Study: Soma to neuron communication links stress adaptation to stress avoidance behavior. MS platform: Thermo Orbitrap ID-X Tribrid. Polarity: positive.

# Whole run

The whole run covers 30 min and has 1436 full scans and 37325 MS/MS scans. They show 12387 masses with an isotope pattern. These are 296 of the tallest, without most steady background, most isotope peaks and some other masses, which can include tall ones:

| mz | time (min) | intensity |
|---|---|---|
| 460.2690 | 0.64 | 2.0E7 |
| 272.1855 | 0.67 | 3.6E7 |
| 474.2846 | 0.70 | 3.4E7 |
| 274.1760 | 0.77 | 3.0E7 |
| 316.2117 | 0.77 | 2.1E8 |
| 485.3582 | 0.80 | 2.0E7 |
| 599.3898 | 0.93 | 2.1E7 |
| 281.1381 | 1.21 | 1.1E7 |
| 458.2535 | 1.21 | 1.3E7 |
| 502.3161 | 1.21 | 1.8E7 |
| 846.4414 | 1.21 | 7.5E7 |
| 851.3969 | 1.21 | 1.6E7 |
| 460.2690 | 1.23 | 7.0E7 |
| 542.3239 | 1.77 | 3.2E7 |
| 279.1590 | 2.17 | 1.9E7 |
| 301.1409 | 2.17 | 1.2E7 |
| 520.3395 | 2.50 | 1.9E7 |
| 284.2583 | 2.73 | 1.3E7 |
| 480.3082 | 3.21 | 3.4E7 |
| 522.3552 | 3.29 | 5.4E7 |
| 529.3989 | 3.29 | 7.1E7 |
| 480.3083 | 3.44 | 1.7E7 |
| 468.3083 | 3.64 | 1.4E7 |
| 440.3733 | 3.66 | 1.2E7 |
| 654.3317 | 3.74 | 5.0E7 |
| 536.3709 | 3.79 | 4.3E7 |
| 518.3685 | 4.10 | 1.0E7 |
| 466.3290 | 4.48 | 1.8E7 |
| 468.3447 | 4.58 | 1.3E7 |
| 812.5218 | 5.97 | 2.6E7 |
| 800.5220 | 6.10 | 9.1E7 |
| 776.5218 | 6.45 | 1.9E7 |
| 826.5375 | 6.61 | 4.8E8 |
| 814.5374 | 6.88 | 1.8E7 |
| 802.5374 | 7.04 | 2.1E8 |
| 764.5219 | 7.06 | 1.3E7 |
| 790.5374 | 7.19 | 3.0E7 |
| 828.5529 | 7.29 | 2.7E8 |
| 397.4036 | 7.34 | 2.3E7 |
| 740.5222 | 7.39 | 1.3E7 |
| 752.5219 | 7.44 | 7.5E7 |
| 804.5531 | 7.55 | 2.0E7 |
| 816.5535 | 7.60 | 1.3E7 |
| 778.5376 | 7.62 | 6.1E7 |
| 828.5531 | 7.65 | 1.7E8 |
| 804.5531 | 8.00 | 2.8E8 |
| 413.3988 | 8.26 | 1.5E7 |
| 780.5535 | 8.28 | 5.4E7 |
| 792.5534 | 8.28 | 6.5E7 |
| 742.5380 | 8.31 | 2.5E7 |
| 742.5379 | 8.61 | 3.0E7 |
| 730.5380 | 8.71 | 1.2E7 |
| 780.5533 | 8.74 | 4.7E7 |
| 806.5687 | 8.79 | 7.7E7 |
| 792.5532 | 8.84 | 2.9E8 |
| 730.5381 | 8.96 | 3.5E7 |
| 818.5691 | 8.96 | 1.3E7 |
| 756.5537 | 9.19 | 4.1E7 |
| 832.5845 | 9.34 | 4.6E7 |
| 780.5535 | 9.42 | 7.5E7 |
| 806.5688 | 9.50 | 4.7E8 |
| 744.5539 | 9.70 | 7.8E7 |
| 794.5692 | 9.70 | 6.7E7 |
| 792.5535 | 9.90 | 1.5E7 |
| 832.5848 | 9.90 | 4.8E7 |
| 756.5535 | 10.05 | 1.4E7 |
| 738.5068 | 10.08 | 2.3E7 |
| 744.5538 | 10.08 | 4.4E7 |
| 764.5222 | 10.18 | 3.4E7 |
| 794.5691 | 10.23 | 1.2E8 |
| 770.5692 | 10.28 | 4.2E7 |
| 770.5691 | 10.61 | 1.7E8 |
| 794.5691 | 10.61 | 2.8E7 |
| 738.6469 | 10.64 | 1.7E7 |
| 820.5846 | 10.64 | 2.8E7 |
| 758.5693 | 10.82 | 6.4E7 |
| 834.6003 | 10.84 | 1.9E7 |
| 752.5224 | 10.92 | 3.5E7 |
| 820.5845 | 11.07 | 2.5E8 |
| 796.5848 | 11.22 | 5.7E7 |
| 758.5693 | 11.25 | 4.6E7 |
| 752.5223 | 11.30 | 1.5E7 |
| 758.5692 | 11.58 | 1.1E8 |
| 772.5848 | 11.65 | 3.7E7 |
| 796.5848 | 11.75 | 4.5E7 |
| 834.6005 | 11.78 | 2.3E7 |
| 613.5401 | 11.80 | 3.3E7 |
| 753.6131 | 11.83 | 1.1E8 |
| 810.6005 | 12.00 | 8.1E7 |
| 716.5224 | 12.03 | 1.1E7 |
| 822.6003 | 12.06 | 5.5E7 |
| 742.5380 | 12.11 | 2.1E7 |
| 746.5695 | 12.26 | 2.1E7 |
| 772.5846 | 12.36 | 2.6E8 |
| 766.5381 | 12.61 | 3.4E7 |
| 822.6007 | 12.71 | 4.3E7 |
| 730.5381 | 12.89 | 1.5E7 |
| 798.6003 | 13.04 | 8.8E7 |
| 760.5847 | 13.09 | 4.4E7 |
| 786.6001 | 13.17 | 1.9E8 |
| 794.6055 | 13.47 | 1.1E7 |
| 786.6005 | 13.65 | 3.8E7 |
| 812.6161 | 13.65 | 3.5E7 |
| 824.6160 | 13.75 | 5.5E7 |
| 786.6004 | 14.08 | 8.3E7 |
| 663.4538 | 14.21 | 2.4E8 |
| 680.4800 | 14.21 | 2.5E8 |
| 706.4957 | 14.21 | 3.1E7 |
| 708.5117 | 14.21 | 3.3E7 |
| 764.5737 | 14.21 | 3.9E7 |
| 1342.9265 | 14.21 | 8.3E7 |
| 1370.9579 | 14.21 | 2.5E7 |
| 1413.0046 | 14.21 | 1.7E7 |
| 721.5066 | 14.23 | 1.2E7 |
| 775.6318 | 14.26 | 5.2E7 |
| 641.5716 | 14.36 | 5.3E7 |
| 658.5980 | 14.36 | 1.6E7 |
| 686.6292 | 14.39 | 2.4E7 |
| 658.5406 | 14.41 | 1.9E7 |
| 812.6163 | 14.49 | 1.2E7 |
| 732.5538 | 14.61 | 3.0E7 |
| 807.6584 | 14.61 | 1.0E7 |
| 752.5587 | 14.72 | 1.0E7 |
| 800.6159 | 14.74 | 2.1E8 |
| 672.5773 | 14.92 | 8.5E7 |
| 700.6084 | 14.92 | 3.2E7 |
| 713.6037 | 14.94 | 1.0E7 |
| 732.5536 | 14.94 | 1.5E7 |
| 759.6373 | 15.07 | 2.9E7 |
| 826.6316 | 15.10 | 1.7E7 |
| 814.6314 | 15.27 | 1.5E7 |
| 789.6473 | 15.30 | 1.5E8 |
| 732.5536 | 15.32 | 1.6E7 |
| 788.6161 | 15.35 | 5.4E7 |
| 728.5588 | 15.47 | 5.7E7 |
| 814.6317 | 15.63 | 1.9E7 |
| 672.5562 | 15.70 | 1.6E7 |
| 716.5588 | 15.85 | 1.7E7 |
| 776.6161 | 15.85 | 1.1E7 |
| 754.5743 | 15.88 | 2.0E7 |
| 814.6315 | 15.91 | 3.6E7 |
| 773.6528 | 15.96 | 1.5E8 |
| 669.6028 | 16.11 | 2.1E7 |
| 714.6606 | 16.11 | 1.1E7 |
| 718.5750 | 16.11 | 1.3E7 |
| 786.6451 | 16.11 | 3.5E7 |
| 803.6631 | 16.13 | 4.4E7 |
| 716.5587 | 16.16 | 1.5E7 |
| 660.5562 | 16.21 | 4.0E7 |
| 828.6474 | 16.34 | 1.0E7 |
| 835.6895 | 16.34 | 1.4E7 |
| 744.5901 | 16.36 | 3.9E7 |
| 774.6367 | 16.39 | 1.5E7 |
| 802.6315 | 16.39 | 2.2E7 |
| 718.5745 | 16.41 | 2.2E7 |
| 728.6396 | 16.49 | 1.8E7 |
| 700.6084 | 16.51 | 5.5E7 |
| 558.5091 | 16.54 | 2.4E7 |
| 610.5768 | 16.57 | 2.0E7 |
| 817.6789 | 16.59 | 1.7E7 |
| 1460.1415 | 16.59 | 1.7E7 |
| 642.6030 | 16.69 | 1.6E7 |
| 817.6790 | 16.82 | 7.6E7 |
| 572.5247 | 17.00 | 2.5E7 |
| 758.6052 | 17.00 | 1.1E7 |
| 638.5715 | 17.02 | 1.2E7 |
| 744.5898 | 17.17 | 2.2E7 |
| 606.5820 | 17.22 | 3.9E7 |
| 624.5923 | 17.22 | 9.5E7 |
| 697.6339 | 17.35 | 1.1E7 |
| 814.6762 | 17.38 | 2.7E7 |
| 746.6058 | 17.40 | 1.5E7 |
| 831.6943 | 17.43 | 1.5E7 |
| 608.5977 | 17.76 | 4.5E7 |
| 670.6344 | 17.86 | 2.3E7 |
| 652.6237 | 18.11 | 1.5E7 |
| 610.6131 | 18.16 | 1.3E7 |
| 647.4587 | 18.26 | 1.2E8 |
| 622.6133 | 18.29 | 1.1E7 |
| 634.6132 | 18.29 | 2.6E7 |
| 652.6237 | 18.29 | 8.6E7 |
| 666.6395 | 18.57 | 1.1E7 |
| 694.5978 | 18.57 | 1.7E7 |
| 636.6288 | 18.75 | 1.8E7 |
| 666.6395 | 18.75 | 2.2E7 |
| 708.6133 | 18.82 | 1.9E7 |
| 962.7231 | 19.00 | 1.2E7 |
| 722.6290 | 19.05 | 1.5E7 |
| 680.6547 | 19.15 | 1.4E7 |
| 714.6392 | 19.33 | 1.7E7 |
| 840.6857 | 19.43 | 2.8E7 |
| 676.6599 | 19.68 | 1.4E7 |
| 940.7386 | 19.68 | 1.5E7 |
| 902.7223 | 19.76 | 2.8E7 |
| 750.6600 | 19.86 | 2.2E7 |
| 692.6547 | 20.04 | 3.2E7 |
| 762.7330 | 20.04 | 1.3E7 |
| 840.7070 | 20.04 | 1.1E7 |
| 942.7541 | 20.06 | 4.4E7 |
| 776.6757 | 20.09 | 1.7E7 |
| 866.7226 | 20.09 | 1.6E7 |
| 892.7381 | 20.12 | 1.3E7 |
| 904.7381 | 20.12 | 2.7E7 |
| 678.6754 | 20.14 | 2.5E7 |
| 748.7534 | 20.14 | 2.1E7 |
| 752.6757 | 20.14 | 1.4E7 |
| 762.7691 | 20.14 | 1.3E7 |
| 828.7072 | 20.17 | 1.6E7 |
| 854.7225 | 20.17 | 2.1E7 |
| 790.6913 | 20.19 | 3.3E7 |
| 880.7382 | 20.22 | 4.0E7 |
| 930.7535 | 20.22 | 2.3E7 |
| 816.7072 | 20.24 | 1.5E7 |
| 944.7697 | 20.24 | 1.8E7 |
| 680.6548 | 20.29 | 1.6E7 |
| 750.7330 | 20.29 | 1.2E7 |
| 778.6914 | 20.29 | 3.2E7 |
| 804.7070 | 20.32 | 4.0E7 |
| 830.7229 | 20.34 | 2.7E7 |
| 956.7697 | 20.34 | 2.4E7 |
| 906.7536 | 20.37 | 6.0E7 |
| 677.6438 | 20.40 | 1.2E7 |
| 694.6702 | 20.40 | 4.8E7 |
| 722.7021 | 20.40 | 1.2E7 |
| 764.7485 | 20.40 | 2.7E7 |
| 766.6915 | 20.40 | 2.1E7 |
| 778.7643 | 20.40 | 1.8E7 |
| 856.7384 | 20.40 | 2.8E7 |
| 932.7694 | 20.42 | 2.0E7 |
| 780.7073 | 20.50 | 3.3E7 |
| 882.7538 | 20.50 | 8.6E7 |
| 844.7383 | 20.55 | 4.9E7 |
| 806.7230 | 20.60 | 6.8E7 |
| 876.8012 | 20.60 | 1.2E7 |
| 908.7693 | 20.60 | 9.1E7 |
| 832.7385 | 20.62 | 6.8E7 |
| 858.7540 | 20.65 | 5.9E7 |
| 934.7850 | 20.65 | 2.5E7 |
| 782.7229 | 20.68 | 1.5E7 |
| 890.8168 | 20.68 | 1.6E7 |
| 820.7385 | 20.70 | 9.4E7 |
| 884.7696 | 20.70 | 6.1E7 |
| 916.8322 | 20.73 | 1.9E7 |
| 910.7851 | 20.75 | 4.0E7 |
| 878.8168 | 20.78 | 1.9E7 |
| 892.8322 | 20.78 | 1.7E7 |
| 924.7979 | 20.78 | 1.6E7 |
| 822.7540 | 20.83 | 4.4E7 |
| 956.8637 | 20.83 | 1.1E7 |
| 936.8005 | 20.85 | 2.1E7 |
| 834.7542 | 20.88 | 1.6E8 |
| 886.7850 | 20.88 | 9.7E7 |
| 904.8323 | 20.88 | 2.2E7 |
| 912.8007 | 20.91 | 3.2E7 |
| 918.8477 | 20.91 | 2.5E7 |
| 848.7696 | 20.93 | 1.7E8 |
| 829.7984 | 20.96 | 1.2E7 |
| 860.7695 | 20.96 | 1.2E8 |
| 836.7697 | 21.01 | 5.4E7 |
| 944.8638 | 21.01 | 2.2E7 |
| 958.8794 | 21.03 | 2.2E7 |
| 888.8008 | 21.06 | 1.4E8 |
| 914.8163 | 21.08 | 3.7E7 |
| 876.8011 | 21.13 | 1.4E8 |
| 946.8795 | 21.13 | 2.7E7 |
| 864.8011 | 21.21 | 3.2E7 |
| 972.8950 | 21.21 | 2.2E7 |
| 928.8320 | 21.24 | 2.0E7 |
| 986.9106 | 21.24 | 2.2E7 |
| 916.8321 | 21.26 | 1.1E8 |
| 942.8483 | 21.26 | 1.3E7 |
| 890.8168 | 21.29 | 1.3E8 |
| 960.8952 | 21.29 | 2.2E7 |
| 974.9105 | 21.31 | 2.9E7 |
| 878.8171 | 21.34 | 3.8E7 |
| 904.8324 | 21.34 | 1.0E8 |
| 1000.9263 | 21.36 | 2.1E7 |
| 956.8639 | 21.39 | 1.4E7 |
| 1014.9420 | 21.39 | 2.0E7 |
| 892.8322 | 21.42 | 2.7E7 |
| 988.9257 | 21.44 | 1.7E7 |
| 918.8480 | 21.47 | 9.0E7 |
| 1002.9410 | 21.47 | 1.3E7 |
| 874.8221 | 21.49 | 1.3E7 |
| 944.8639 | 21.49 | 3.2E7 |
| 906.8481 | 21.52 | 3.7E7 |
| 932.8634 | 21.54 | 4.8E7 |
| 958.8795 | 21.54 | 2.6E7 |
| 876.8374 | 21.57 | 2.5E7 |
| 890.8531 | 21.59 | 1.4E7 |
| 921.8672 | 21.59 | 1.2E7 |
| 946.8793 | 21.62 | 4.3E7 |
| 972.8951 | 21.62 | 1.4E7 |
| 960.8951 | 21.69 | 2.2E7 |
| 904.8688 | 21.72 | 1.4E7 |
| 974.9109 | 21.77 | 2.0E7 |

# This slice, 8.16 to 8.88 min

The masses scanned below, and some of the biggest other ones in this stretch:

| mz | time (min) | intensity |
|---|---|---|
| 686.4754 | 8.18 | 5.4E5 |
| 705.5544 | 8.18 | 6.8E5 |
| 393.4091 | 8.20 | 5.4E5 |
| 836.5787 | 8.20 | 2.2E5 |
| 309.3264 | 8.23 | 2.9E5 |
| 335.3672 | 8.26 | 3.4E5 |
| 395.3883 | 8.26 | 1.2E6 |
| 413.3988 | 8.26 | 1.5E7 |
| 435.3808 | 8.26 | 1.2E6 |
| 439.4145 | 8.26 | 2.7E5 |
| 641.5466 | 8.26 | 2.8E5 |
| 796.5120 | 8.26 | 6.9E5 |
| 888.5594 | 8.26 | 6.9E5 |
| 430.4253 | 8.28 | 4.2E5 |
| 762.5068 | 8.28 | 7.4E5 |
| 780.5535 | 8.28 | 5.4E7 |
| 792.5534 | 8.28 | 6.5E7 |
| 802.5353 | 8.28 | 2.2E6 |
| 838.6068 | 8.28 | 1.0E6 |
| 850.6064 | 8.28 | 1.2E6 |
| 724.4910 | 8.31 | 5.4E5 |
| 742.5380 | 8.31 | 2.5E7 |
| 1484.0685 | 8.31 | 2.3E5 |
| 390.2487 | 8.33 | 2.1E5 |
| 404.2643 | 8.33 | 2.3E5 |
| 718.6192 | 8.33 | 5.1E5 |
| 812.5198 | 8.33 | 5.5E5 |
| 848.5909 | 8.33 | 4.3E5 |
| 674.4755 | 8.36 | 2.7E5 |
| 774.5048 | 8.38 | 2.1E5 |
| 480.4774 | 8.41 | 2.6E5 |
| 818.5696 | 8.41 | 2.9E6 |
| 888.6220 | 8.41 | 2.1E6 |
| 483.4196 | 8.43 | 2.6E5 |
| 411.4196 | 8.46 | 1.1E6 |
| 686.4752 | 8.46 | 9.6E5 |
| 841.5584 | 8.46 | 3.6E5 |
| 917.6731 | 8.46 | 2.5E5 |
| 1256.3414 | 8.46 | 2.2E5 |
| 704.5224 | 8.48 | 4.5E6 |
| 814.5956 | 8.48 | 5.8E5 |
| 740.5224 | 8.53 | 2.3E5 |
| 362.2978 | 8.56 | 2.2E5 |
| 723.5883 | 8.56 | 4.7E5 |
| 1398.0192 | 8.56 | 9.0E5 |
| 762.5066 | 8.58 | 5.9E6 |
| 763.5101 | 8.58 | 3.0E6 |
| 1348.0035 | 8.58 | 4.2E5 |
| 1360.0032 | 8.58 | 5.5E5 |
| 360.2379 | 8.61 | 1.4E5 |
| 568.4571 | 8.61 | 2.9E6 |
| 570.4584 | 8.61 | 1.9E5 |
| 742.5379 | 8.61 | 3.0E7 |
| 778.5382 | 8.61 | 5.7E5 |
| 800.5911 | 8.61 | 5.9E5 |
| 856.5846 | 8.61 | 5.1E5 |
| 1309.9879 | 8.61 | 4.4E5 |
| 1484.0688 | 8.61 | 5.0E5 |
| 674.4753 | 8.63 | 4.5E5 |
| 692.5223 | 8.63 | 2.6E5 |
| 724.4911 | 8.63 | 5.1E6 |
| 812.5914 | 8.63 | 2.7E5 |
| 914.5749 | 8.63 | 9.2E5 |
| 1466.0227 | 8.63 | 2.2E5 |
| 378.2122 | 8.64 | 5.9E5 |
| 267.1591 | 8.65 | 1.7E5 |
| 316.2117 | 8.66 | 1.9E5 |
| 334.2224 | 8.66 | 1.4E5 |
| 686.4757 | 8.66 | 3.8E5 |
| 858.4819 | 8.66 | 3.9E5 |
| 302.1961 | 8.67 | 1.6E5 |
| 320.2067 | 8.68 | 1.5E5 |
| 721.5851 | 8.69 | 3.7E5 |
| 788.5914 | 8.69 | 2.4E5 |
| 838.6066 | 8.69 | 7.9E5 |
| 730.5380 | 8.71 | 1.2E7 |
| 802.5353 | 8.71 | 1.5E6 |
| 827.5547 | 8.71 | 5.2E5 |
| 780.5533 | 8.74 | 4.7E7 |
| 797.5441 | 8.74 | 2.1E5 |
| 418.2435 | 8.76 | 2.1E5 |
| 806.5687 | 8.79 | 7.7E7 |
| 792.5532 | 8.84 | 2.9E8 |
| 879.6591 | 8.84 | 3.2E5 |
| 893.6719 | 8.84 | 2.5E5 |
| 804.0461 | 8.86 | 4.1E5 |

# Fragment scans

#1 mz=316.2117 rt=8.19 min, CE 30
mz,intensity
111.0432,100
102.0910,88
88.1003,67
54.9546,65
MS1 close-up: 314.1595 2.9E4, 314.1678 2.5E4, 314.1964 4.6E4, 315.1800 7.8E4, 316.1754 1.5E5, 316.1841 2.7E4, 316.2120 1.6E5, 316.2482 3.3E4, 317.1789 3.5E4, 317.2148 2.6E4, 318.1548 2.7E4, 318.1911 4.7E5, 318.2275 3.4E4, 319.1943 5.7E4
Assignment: Composition C16H30NO5+; not identified further. (p = 0.94).
Annotated peaks: 102.0910 = C5H12NO+; 111.0432 = C6H7O2+

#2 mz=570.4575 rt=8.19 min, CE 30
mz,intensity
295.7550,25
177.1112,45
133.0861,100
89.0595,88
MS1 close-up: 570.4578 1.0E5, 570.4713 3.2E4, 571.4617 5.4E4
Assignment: Best ion formula, uncertain: C29H64NO9+. (p = 0.62).
Annotated peaks: 89.0595 = C4H9O2+; 133.0861 = C6H13O3+; 177.1112 = C8H17O4+

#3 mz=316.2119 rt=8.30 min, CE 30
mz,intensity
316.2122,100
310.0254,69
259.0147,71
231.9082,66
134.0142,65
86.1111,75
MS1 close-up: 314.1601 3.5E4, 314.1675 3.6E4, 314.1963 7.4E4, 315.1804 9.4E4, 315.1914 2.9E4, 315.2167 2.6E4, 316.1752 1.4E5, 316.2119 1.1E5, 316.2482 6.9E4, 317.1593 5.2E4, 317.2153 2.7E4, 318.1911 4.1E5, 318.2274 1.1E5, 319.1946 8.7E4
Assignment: Best ion formula, uncertain: C16H30NO5+. This scan alone may not settle the call. Some main peaks are unassigned, so the spectrum may be mixed. The spectrum may be mixed.

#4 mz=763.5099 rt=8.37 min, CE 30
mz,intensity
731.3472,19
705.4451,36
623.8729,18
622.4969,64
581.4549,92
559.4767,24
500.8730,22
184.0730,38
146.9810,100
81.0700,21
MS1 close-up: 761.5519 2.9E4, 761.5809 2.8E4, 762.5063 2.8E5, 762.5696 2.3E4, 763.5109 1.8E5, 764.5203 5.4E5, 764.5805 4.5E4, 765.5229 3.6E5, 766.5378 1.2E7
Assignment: Composition C43H73NO8P+; not identified further. What was isolated is the M+1 isotope of that ion.

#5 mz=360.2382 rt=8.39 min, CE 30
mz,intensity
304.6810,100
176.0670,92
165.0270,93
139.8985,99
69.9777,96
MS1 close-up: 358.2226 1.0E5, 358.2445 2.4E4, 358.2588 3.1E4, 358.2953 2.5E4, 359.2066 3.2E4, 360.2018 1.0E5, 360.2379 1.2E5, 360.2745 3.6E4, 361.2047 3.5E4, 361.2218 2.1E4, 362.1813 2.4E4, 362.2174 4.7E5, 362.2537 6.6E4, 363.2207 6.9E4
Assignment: Best ion formula, uncertain: C18H34NO6+. This scan alone may not settle the call. Some main peaks are unassigned, so the spectrum may be mixed. The spectrum may be mixed.

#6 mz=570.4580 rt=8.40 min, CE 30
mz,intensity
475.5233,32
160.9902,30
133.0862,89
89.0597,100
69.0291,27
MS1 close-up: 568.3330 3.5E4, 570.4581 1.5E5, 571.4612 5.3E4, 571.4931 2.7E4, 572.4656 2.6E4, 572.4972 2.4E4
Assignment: C29H64NO9+; most likely C29H60O9 as [M+NH4]+. No structure assigned. (p = 0.86). Likely class: Organooxygen compounds. This scan alone may not settle the call.
Candidates for C29H60O9 [M+NH4]+, with the chance of each: 29% CCCCCCCCCCCCCOCCOCCOCCOCCOCCOCCOCCOCCO; 4% CC(C)CCCCCCCCCCOCCOCCOCCOCCOCCOCCOCCOCCO; 3% CCCCCCCCCCCCOCC(C)OCCOCCOCCOCCOCCOCCOCCO; 64% none of these
Annotated peaks: 89.0597 = C4H9O2+; 133.0862 = C6H13O3+

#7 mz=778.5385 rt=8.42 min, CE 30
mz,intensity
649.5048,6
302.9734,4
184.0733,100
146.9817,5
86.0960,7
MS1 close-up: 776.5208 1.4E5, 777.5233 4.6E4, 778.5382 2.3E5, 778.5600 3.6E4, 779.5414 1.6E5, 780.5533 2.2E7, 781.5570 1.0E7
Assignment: C44H77NO8P+; most likely C44H76NO8P as [M+H]+. No structure assigned. (p = 0.93). Likely class: Glycerophospholipids.
Annotated peaks: 86.0960 = C5H12N+; 184.0733 = C5H15NO4P+

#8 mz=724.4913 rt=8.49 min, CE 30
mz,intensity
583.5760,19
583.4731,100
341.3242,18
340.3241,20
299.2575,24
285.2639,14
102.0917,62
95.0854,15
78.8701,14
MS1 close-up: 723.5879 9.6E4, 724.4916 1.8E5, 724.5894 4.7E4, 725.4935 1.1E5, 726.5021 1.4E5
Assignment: Fragments are those of a phosphatidylethanolamine. Mass fits PE 35:5, C40H70NO8P, as [M+H]+.
Annotated peaks: 95.0854 = C7H11+; 102.0917 = C5H12NO+; 299.2575 = C18H35O3+

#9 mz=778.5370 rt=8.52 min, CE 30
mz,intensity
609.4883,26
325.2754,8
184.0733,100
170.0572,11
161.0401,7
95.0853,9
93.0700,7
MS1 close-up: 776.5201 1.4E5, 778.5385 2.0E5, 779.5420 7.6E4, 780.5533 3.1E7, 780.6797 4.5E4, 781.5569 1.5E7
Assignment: Level 3: PC 36:6 | C44H76NO8P | [M+H]+.
Annotated peaks: 93.0700 = C7H9+; 95.0853 = C7H11+; 170.0572 = C4H13NO4P+; 184.0733 = C5H15NO4P+; 609.4883 = C40H65O4+ (loss of C4H12NO4P)

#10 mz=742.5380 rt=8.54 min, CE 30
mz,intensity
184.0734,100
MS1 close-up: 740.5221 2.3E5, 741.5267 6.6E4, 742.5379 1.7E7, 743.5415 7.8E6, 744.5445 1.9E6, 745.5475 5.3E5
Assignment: C41H77NO8P+; most likely C41H76NO8P as [M+H]+. No structure assigned. (p = 0.98).
Annotated peaks: 184.0734 = C5H15NO4P+

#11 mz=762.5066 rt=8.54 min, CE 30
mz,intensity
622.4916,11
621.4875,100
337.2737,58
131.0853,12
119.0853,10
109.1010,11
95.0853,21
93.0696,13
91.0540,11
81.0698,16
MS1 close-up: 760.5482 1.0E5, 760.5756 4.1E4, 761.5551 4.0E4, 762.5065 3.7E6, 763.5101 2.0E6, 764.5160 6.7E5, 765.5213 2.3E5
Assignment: phosphatidylethanolamine; PE 38:7; C43H72NO8P; [M+H]+.
Annotated peaks: 81.0698 = C6H9+; 91.0540 = C7H7+; 93.0696 = C7H9+; 95.0853 = C7H11+; 109.1010 = C8H13+; 119.0853 = C9H11+; 131.0853 = C10H11+; 337.2737 = C21H37O3+; 621.4875 = C41H65O4+ (loss of C2H8NO4P)

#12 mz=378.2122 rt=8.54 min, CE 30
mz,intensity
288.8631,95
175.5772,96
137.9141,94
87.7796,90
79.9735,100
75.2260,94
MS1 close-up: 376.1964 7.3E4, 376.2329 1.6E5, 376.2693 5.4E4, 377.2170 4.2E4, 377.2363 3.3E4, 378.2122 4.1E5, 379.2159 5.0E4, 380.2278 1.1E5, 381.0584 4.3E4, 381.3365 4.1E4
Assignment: Best ion formula, uncertain: C17H32NO8+. This scan alone may not settle the call. Some main peaks are unassigned, so the spectrum may be mixed.

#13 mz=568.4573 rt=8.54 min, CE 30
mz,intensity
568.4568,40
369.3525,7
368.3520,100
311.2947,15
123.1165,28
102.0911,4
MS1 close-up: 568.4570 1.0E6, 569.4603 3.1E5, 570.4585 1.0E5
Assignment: Best ion formula, uncertain: C33H62NO6+. (p = 0.85).
Annotated peaks: 102.0911 = C5H12NO+; 123.1165 = C9H15+; 311.2947 = C20H39O2+; 368.3520 = C23H46NO2+; 568.4568 = C33H62NO6+ (precursor)

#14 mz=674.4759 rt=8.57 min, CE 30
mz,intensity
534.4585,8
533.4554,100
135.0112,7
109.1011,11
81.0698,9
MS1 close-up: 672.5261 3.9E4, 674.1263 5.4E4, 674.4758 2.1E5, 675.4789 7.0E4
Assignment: Level 3: PE 31:2 | C36H68NO8P | [M+H]+.
Annotated peaks: 81.0698 = C6H9+; 109.1011 = C8H13+; 533.4554 = C34H61O4+ (loss of C2H8NO4P)

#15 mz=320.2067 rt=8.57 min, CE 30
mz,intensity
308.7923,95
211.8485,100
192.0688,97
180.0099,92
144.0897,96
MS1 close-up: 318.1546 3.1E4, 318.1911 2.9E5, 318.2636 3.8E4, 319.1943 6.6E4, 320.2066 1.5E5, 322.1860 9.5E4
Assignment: Best ion formula, uncertain: C15H30NO6+. This ion alone may not settle the call. Some main peaks are unassigned, so the spectrum may be mixed.

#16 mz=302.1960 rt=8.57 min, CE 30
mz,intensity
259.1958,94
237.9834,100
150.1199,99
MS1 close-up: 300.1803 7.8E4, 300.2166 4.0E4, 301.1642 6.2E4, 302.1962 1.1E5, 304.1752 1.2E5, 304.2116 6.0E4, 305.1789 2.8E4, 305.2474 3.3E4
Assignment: Composition C15H28NO5+; not identified further. This scan alone may not settle the call. Some main peaks are unassigned, so the spectrum may be mixed.

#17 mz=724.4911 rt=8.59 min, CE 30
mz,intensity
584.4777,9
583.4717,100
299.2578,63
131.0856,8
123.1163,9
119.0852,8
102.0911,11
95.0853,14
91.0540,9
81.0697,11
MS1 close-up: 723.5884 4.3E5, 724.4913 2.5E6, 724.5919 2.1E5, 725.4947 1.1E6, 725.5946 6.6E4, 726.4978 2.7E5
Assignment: PE 35:5, C40H70NO8P, [M+H]+; phosphatidylethanolamine by its class-specific fragments. Only the total of carbons and double bonds is known.
Annotated peaks: 81.0697 = C6H9+; 91.0540 = C7H7+; 95.0853 = C7H11+; 102.0911 = C5H12NO+; 119.0852 = C9H11+; 123.1163 = C9H15+; 131.0856 = C10H11+; 299.2578 = C18H35O3+; 583.4717 = C38H63O4+ (loss of C2H8NO4P)

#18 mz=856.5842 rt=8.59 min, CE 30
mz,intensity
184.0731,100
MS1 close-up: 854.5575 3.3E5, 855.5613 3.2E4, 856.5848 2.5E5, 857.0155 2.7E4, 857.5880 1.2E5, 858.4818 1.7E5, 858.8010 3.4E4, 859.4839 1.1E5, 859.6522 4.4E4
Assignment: Fragments are those of a phosphatidylcholine. Mass fits PC 42:9, C50H82NO8P, as [M+H]+.
Annotated peaks: 184.0731 = C5H15NO4P+

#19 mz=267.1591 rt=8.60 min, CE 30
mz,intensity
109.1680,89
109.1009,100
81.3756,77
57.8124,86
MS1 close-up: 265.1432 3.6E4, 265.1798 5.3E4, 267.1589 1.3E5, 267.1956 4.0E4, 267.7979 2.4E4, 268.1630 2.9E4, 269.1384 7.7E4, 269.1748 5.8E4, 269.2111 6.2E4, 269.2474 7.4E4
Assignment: Best ion formula, uncertain: C15H23O4+. This scan alone may not settle the call. Some main peaks are unassigned, so the spectrum may be mixed.

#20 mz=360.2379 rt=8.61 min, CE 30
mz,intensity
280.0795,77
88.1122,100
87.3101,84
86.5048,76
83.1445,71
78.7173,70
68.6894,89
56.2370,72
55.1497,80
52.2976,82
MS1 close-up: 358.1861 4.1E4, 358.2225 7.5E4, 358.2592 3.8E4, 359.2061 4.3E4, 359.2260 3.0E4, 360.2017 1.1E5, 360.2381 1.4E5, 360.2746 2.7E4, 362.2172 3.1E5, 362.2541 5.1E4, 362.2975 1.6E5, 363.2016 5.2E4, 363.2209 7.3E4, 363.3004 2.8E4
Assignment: Best ion formula, uncertain: C18H34NO6+. This scan alone may not settle the call. Some main peaks are unassigned, so the spectrum may be mixed.

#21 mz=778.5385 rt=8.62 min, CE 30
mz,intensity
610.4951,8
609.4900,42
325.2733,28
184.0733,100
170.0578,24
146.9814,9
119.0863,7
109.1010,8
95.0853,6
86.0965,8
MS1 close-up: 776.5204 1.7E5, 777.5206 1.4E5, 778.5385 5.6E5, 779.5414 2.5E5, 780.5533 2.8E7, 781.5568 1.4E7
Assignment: Best ion formula, uncertain: C44H77NO8P+.
Annotated peaks: 86.0965 = C5H12N+; 95.0853 = C7H11+; 109.1010 = C8H13+; 119.0863 = C9H11+; 170.0578 = C4H13NO4P+; 184.0733 = C5H15NO4P+; 325.2733 = C20H37O3+; 609.4900 = C43H63NO+•

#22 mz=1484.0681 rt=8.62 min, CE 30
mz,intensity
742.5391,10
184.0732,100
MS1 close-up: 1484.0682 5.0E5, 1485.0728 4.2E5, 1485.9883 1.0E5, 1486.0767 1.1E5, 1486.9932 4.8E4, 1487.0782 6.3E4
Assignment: Best ion formula, uncertain: C82H153N2O16P2+.
Annotated peaks: 184.0732 = C5H15NO4P+

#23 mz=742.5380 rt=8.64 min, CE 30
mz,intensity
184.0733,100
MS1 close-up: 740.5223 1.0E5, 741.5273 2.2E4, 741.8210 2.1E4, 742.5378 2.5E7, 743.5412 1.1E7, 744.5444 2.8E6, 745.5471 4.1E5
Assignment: C41H77NO8P+; most likely C41H76NO8P as [M+H]+. No structure assigned. (p = 0.98).
Annotated peaks: 184.0733 = C5H15NO4P+

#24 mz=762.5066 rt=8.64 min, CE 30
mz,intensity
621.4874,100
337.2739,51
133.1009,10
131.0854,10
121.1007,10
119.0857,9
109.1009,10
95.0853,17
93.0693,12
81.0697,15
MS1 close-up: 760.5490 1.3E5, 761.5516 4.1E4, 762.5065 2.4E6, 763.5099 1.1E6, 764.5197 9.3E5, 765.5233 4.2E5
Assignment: Lipid: PE 38:7 (C43H72NO8P, [M+H]+).
Annotated peaks: 81.0697 = C6H9+; 93.0693 = C7H9+; 95.0853 = C7H11+; 109.1009 = C8H13+; 119.0857 = C9H11+; 121.1007 = C9H13+; 131.0854 = C10H11+; 133.1009 = C10H13+; 337.2739 = C21H37O3+; 621.4874 = C41H65O4+ (loss of C2H8NO4P)

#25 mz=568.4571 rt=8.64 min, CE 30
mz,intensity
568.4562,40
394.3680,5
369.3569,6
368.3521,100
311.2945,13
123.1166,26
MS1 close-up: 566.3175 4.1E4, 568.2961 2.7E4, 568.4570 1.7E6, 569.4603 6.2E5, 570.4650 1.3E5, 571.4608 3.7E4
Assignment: Best ion formula, uncertain: C33H62NO6+. (p = 0.85).
Annotated peaks: 123.1166 = C9H15+; 311.2945 = C20H39O2+; 368.3521 = C23H46NO2+; 394.3680 = C25H48NO2+ (loss of C8H14O4); 568.4562 = C33H62NO6+ (precursor)

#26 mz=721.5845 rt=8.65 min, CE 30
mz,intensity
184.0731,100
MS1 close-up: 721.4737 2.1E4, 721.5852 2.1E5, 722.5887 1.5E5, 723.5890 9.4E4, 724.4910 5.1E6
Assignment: Best ion formula, uncertain: C39H82N2O7P+. (p = 0.69).
Annotated peaks: 184.0731 = C5H15NO4P+

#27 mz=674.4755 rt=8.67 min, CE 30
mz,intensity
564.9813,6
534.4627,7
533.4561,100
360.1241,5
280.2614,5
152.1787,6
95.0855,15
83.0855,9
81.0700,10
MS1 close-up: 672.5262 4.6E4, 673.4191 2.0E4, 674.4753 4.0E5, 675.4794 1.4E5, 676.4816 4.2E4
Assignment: Lipid: PE 31:2 (C36H68NO8P, [M+H]+).
Annotated peaks: 81.0700 = C6H9+; 83.0855 = C6H11+; 95.0855 = C7H11+; 533.4561 = C34H61O4+ (loss of C2H8NO4P); 534.4627 = C30H65NO4P+ (loss of C6H4O4)

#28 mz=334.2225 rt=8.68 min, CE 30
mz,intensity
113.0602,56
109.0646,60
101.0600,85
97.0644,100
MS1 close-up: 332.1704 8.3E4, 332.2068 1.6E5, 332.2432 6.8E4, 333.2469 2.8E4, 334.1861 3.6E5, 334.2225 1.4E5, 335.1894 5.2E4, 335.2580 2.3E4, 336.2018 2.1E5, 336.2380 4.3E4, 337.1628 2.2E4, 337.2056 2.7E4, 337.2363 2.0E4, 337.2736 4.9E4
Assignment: Composition C16H32NO6+; not identified further. (p = 0.98).
Annotated peaks: 97.0644 = C6H9O+; 101.0600 = C5H9O2+; 109.0646 = C7H9O+; 113.0602 = C6H9O2+

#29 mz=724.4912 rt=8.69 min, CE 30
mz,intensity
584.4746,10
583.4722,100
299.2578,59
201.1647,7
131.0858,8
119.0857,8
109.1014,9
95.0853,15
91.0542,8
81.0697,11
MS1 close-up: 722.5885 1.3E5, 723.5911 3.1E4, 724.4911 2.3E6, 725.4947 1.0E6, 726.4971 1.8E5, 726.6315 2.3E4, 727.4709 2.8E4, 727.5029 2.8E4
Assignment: [M+H]+ of PE 35:5, C40H70NO8P (rule-based lipid annotation).
Annotated peaks: 81.0697 = C6H9+; 91.0542 = C7H7+; 95.0853 = C7H11+; 109.1014 = C8H13+; 119.0857 = C9H11+; 131.0858 = C10H11+; 299.2578 = C18H35O3+; 583.4722 = C38H63O4+ (loss of C2H8NO4P)

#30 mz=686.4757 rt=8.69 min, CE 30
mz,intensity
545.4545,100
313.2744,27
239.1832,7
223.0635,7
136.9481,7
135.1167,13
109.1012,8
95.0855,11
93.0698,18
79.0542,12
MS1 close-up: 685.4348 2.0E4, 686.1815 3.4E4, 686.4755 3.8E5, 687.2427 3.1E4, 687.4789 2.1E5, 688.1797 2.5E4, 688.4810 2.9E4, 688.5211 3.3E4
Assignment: Fragments are those of a phosphatidylethanolamine. Mass fits PE 32:3, C37H68NO8P, as [M+H]+.
Annotated peaks: 79.0542 = C6H7+; 93.0698 = C7H9+; 95.0855 = C7H11+; 109.1012 = C8H13+; 135.1167 = C10H15+; 545.4545 = C35H61O4+ (loss of C2H8NO4P)

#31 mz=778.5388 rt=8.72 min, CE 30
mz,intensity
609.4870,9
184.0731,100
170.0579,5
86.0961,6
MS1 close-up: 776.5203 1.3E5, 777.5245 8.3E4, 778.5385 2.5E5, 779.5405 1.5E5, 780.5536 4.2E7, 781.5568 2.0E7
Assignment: [M+H]+ of PC 36:6, C44H76NO8P (rule-based lipid annotation).
Annotated peaks: 86.0961 = C5H12N+; 170.0579 = C4H13NO4P+; 184.0731 = C5H15NO4P+; 609.4870 = C40H65O4+ (loss of C4H12NO4P)

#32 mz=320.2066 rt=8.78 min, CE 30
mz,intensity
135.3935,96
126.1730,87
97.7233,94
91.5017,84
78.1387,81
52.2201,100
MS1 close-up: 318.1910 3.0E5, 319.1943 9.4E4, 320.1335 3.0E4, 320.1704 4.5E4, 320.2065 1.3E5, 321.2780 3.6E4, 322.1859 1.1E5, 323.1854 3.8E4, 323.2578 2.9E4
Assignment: Best ion formula, uncertain: C15H30NO6+. This ion alone may not settle the call. Some main peaks are unassigned, so the spectrum may be mixed.

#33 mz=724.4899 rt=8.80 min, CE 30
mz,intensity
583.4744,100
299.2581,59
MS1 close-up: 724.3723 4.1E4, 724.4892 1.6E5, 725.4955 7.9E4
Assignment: Composition C40H71NO8P+; not identified further. This scan alone may not settle the call.

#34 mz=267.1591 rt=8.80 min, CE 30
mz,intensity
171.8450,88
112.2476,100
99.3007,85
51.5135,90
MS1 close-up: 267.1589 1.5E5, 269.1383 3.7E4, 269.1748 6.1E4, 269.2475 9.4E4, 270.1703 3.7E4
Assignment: Best ion formula, uncertain: C15H23O4+. This scan alone may not settle the call. Some main peaks are unassigned, so the spectrum may be mixed.

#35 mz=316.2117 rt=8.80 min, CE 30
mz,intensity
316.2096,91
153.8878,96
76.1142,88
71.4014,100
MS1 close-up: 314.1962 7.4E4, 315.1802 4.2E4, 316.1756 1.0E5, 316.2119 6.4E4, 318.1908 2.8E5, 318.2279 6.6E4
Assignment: Best ion formula, uncertain: C16H30NO5+. This scan alone may not settle the call. Some main peaks are unassigned, so the spectrum may be mixed. The spectrum may be mixed.

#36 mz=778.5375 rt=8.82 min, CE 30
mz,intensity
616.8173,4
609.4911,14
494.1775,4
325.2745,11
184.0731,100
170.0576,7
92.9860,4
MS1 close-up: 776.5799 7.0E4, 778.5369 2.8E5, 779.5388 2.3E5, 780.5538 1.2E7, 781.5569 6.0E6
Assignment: PC 36:6, C44H76NO8P, [M+H]+; phosphatidylcholine by its class-specific fragments.
Annotated peaks: 170.0576 = C4H13NO4P+; 184.0731 = C5H15NO4P+

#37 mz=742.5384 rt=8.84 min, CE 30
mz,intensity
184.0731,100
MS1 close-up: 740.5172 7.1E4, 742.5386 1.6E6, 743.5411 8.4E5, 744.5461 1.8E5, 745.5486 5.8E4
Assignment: C41H77NO8P+; most likely C41H76NO8P as [M+H]+. No structure assigned. (p = 0.98).
Annotated peaks: 184.0731 = C5H15NO4P+

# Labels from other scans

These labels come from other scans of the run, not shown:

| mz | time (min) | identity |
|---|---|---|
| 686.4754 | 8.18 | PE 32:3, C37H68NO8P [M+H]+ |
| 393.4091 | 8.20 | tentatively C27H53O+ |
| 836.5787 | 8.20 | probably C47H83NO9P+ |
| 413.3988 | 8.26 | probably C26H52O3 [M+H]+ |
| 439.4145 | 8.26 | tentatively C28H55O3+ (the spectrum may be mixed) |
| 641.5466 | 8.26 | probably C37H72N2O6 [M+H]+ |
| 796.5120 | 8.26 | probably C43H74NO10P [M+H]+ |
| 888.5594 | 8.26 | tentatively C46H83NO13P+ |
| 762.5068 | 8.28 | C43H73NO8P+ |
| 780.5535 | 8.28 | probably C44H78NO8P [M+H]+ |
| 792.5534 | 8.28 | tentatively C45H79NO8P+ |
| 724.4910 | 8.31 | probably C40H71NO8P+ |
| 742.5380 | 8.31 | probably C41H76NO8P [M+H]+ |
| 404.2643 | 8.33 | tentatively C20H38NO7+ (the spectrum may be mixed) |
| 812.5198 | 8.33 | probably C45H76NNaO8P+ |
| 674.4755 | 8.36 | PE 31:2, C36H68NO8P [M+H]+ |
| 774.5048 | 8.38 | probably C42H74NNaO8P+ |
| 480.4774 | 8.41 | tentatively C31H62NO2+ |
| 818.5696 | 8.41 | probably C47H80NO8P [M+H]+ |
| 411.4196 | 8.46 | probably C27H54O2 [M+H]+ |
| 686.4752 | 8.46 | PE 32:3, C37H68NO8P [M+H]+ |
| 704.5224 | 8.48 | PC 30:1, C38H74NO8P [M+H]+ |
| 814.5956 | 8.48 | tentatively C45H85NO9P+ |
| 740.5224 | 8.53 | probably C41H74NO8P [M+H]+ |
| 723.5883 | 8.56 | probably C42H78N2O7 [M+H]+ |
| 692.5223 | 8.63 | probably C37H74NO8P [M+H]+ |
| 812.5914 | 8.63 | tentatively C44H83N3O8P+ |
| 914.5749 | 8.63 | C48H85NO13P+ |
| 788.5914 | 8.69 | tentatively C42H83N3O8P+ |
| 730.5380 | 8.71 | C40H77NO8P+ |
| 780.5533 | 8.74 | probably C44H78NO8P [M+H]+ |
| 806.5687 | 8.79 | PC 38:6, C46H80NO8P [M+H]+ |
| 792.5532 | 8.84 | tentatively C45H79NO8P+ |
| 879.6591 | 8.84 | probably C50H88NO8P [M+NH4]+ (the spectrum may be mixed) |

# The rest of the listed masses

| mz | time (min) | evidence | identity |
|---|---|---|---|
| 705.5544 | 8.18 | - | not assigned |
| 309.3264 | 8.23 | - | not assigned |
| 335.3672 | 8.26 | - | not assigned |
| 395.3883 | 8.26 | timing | probably [M+H-H2O]+ of the molecule that gives 413.3988 (C26H52O3) |
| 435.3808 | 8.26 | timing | probably [M+Na]+ of the molecule that gives 413.3988 (C26H52O3) |
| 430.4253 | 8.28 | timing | probably [M+NH4]+ of the molecule that gives 413.3988 (C26H52O3) |
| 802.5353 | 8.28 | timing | probably [M+Na]+ of the molecule that gives 780.5535 (C44H78NO8P) |
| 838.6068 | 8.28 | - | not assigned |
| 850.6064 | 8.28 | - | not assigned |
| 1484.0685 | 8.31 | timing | probably [2M+H]+ of the molecule that gives 742.5380 (C41H76NO8P) |
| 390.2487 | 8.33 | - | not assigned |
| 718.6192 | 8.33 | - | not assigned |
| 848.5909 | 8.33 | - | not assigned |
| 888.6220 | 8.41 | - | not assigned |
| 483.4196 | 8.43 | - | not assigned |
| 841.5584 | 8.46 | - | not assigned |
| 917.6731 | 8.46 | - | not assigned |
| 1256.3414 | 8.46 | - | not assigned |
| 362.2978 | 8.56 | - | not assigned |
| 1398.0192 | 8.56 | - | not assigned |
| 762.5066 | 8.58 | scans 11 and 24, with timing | PE 38:7, C43H72NO8P [M+H]+, though it may just be [M+Na]+ of the molecule that gives 740.5224 (C41H74NO8P) |
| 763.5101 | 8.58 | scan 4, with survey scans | probably an isotope peak of 762.5066 |
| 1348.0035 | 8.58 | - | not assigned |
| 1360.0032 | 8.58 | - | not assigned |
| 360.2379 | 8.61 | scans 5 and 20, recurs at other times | tentatively C18H34NO6+ (the spectrum may be mixed) (perhaps background, or a peak's tail) |
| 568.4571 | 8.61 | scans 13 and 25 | tentatively C33H62NO6+ |
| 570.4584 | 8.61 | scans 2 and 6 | probably C29H60O9 [M+NH4]+ |
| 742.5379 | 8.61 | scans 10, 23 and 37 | probably C41H76NO8P [M+H]+ |
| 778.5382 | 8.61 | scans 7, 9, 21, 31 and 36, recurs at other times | PC 36:6, C44H76NO8P [M+H]+ (perhaps background, or a peak's tail) |
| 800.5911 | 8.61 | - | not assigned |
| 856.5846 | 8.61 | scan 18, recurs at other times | PC 42:9, C50H82NO8P [M+H]+ (perhaps background, or a peak's tail) |
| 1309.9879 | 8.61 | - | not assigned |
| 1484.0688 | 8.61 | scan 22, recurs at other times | tentatively C82H153N2O16P2+ (perhaps background, or a peak's tail) |
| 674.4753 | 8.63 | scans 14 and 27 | PE 31:2, C36H68NO8P [M+H]+ |
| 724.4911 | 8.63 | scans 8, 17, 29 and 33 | PE 35:5, C40H70NO8P [M+H]+ |
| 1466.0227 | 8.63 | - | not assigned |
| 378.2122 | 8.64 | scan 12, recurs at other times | tentatively C17H32NO8+ (the spectrum may be mixed) (perhaps background, or a peak's tail) |
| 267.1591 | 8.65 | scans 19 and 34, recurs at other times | tentatively C15H23O4+ (the spectrum may be mixed) (perhaps background, or a peak's tail) |
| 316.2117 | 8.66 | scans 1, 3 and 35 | C16H30NO5+ |
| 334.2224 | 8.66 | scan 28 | C16H32NO6+ |
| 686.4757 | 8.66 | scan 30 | PE 32:3, C37H68NO8P [M+H]+ |
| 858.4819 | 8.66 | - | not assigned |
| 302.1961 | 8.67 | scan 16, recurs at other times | probably C15H28NO5+ (the spectrum may be mixed) (perhaps background, or a peak's tail) |
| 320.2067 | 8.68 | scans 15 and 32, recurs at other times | tentatively C15H30NO6+ (the spectrum may be mixed) (perhaps background, or a peak's tail) |
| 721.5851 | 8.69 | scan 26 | tentatively C39H82N2O7P+ |
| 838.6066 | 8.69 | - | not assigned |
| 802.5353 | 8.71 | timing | probably [M+Na]+ of the molecule that gives 780.5533 (C44H78NO8P) |
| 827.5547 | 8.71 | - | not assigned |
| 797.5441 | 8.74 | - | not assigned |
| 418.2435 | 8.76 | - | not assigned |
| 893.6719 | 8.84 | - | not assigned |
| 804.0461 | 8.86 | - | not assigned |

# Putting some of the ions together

- At 8.26 min, 4 masses probably come from one molecule, C26H52O3: 413.3988 [M+H]+, 435.3808 [M+Na]+, 430.4253 [M+NH4]+ and 395.3883 [M+H-H2O]+.
- At 8.28 min, 2 masses probably come from one molecule, C44H78NO8P: 780.5535 [M+H]+ and 802.5353 [M+Na]+.
- At 8.31 min, 2 masses probably come from one molecule, C41H76NO8P: 742.5380 [M+H]+ and 1484.0685 [2M+H]+.
- At 8.74 min, 2 masses probably come from one molecule, C44H78NO8P: 780.5533 [M+H]+ and 802.5353 [M+Na]+.